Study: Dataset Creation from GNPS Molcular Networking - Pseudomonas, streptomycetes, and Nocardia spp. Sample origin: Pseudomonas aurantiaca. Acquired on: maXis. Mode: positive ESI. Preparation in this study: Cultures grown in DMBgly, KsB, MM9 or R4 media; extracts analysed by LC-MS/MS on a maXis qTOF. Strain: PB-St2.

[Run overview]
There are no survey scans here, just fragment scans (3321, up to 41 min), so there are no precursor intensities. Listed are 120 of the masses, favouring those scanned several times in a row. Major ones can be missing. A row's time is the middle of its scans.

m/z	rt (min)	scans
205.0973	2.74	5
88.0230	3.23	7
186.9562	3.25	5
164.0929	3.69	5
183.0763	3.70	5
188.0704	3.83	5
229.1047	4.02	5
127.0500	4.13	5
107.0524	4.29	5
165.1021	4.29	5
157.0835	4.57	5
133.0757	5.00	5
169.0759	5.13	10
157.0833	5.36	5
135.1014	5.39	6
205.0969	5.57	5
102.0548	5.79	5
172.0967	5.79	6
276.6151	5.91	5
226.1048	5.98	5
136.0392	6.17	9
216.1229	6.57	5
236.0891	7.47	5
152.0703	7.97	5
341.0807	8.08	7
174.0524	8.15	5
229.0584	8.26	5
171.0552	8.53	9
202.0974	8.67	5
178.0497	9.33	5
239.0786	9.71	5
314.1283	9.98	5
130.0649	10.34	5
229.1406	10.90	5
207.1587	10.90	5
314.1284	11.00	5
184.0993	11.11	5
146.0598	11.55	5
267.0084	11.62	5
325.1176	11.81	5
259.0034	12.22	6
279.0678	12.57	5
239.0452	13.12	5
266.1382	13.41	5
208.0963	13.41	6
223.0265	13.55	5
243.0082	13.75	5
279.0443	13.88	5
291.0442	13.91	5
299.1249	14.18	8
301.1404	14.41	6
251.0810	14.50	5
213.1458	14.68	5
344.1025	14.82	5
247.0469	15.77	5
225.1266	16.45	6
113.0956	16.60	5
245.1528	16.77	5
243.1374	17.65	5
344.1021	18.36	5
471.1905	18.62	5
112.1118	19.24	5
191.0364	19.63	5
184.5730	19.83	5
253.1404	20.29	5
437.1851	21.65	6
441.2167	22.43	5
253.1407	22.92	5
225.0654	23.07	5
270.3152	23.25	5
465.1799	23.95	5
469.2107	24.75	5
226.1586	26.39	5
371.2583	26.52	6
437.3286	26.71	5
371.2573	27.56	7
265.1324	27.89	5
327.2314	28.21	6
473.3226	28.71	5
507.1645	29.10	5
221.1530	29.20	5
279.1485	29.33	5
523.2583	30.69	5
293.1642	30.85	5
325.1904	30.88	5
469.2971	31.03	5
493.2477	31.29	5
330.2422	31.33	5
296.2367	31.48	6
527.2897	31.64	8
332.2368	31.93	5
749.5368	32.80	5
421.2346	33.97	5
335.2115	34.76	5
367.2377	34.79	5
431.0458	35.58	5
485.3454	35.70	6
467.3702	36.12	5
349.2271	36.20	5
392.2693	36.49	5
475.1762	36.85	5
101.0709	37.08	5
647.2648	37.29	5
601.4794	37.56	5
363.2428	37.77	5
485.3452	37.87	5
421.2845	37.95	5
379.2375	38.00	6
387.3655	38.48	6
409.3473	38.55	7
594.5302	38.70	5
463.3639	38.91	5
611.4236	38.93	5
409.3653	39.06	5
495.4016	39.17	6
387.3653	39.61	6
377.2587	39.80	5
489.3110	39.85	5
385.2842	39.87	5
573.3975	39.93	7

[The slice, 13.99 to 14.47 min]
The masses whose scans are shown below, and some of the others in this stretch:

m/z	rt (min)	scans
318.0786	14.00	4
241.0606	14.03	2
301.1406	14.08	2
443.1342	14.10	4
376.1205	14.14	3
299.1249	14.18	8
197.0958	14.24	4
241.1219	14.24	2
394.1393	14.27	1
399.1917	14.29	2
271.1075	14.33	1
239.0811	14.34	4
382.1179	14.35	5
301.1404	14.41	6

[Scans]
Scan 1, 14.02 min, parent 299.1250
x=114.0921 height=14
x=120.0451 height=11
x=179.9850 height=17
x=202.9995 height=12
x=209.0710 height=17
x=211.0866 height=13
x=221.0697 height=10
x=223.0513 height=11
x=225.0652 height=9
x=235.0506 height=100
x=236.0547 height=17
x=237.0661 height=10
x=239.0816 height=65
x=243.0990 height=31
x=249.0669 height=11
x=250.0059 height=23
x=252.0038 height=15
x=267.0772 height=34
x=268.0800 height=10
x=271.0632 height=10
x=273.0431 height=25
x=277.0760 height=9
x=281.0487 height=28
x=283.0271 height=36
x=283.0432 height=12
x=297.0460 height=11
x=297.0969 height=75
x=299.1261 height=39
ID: Fragments with one fitting formula: 114.0921 C6H12NO+. No confident formula. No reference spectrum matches.

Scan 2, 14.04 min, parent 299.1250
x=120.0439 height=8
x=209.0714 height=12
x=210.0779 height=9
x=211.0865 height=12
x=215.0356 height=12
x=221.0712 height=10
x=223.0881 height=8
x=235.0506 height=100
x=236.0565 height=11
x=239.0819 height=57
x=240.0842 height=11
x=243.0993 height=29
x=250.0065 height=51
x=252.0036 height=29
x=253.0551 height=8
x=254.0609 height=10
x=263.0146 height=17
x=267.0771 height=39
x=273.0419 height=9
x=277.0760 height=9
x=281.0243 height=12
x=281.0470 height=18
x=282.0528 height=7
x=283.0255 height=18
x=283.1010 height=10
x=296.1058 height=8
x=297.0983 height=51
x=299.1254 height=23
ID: No confident formula. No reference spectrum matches.

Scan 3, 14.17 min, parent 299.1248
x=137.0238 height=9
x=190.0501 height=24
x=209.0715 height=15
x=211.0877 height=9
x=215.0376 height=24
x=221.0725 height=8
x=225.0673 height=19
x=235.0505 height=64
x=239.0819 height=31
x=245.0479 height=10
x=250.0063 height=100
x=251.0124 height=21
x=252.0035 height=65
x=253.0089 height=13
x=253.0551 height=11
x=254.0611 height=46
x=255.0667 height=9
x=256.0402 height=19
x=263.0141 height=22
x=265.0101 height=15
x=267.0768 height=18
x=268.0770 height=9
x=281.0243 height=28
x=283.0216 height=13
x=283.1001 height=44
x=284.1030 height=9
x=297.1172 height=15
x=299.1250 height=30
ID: No confident formula. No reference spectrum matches.

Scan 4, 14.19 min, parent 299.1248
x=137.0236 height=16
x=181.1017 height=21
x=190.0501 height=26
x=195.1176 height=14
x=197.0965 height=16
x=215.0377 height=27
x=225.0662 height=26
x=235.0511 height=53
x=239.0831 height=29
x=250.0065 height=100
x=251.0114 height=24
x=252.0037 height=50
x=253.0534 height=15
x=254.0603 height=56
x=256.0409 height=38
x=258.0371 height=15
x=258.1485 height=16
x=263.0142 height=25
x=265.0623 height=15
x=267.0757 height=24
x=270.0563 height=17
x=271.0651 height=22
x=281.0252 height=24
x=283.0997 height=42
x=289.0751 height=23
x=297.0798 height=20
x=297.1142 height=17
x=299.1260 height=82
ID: No confident formula. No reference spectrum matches.

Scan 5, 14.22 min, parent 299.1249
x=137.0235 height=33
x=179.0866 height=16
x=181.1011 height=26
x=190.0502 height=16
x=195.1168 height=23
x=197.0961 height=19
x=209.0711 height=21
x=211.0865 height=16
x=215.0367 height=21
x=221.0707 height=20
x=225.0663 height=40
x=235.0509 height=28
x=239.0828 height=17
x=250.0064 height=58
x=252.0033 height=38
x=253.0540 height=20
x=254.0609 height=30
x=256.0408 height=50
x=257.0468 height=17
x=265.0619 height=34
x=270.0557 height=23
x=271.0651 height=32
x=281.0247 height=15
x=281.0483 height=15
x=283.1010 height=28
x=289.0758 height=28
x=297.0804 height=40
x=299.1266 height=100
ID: No confident formula. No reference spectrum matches.

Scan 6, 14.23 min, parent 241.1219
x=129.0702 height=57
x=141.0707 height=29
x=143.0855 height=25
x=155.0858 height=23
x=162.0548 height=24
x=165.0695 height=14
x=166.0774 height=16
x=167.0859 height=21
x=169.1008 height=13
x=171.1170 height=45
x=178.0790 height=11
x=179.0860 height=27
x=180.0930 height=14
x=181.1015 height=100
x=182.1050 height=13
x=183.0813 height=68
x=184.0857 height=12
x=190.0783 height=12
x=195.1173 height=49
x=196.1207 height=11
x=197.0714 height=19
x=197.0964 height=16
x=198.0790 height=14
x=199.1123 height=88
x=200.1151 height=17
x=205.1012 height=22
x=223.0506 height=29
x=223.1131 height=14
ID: Ion formula C16H17O2+; adduct and structure open. Confidence 0.99.

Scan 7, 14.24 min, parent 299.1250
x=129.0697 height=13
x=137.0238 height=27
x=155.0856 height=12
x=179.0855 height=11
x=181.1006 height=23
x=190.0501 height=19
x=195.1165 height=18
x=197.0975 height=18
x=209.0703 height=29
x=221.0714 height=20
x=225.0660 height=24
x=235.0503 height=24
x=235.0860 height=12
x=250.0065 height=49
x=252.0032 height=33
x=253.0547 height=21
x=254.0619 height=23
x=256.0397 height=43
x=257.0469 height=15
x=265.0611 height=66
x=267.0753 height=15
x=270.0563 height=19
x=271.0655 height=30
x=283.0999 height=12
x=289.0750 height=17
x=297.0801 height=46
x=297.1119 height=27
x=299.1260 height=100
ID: Fragments with one fitting formula: 155.0856 C12H11+, 129.0697 C10H9+. No confident formula. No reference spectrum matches.

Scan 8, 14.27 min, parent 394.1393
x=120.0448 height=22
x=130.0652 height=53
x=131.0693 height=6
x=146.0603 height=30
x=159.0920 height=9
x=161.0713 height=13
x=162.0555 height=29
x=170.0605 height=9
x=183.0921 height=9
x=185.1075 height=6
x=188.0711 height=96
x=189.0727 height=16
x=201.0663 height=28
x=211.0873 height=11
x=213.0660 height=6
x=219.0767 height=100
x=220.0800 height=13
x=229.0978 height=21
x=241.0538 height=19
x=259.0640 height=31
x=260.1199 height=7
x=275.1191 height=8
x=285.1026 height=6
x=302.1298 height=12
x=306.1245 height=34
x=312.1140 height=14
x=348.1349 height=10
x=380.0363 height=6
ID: C21H20N3O5+; most likely C21H19N3O5 as [M+H]+. No structure assigned. Confidence 0.98.

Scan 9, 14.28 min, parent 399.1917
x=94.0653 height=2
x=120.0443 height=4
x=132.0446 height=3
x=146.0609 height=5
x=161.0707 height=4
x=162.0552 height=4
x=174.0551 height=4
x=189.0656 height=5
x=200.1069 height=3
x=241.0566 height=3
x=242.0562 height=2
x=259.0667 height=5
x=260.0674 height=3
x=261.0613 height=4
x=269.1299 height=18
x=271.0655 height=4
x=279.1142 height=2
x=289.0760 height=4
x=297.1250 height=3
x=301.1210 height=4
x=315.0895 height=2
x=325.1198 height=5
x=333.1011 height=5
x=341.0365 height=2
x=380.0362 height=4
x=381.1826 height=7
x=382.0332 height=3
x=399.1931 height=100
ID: Mass differences fit H2O to 381.1826. Fragments with one fitting formula: 94.0653 C6H8N+. Tentative formulas, best first: C22H27N2O5+, score 0.45. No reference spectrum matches.

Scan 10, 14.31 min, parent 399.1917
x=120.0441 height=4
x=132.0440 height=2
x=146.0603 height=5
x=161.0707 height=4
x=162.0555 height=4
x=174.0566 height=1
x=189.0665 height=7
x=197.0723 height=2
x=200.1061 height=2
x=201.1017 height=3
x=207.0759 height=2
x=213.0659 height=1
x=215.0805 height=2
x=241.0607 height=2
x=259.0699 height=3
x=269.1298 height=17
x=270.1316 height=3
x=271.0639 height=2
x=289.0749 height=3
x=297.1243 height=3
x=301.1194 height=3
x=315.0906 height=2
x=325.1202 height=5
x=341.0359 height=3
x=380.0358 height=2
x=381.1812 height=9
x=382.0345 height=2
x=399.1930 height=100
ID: Mass differences fit H2O to 381.1812. Tentative formulas, best first: C22H27N2O5+, score 0.37. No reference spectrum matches.

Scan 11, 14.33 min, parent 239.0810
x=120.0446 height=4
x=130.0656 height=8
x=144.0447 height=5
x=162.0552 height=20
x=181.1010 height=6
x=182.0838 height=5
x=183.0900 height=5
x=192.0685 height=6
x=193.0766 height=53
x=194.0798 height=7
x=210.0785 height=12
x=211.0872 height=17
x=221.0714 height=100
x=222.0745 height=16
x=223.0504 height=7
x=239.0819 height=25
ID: Ion formula C14H11N2O2+; adduct and structure open. Confidence 1.00.

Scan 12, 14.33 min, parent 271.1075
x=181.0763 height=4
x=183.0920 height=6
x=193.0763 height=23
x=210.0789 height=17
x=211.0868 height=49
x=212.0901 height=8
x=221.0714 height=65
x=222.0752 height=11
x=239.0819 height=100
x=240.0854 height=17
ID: C15H15N2O3+; most likely C15H14N2O3 as [M+H]+. No structure assigned. Confidence 0.95.
Possible structures for C15H14N2O3 [M+H]+ (probability): COC(CO)c1cccc2nc3c(O)cccc3nc12 (in silico), p=8%; COC(=O)c1cccc2c1Nc1cccc(CO)c1N2 (in silico), p=3%; something else, p=89%

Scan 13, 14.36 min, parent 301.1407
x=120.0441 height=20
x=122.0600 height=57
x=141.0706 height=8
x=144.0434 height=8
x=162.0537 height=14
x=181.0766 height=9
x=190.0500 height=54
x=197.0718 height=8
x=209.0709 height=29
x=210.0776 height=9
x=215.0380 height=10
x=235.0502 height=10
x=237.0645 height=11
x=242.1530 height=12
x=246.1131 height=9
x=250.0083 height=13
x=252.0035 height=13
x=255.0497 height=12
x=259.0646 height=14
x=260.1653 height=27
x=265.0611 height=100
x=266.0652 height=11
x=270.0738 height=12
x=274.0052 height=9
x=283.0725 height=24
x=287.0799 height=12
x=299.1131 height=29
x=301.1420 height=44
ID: No confident formula. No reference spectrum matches.

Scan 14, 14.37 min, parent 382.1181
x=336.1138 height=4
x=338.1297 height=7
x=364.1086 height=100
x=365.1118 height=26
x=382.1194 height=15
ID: Mass differences fit H2O to 364.1086. C23H16N3O3+; most likely C23H15N3O3 as [M+H]+. No structure assigned. This scan alone may not settle the call. Confidence 0.86.

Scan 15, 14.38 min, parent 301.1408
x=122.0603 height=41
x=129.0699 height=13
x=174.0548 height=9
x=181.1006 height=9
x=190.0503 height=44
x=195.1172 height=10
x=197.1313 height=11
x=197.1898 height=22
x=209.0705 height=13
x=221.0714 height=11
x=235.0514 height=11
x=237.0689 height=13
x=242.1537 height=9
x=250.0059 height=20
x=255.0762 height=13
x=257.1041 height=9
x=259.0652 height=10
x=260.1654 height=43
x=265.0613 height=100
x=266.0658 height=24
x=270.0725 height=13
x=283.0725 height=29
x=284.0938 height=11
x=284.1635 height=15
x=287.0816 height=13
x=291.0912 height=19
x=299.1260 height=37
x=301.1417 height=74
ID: Fragments with one fitting formula: 129.0699 C10H9+. No confident formula. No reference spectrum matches.

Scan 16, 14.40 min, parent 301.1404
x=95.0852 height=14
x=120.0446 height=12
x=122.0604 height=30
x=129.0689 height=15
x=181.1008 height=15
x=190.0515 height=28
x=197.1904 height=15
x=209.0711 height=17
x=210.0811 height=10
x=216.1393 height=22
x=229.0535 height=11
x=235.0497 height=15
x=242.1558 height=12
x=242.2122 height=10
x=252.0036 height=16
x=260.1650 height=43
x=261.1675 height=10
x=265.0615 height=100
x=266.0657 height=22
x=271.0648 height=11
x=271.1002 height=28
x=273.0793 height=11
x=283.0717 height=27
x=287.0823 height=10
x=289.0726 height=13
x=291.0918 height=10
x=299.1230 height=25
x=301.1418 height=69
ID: Fragments with one fitting formula: 95.0852 C7H11+. No confident formula. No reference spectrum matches.

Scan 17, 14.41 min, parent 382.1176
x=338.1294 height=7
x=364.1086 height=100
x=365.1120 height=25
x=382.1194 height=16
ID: C23H16N3O3+; most likely C23H15N3O3 as [M+H]+. No structure assigned. Confidence 0.91.

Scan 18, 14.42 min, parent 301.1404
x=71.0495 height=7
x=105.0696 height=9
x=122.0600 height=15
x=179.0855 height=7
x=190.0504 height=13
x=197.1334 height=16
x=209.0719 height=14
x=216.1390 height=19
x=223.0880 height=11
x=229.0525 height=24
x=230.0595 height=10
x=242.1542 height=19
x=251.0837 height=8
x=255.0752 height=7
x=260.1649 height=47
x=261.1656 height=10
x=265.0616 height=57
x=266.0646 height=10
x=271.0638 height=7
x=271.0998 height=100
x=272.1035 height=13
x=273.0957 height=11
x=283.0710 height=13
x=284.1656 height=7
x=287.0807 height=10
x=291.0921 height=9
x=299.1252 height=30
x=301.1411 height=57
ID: Fragments with one fitting formula: 105.0696 C8H9+. No confident formula. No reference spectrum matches.

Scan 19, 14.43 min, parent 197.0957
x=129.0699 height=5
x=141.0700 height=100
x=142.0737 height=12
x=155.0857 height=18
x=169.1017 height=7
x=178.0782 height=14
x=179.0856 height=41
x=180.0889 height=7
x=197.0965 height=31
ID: C14H13O+; most likely C14H12O as [M+H]+. No structure assigned. Confidence 0.95.
Possible structures for C14H12O [M+H]+ (probability): 1-Keto-1,2,3,4-tetrahydrophenanthrene, O=C1CCCc2c1ccc1ccccc21, p=12%; 2,3-dihydro-1H-phenanthren-4-one, O=C1CCCc2ccc3ccccc3c21, p=6%; something else, p=82%

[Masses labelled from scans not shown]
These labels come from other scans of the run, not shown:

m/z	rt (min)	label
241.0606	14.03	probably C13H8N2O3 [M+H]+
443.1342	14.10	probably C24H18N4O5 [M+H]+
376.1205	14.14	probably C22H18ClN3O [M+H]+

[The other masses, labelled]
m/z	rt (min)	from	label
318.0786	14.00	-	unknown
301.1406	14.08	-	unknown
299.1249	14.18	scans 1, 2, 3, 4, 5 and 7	unknown
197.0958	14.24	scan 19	probably C14H12O [M+H]+
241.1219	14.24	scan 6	C16H17O2+
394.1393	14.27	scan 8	probably C21H19N3O5 [M+H]+
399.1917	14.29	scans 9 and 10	unknown
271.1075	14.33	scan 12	probably C15H14N2O3 [M+H]+
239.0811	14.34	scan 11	C14H11N2O2+
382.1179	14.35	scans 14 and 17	probably C23H15N3O3 [M+H]+
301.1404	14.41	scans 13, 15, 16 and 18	unknown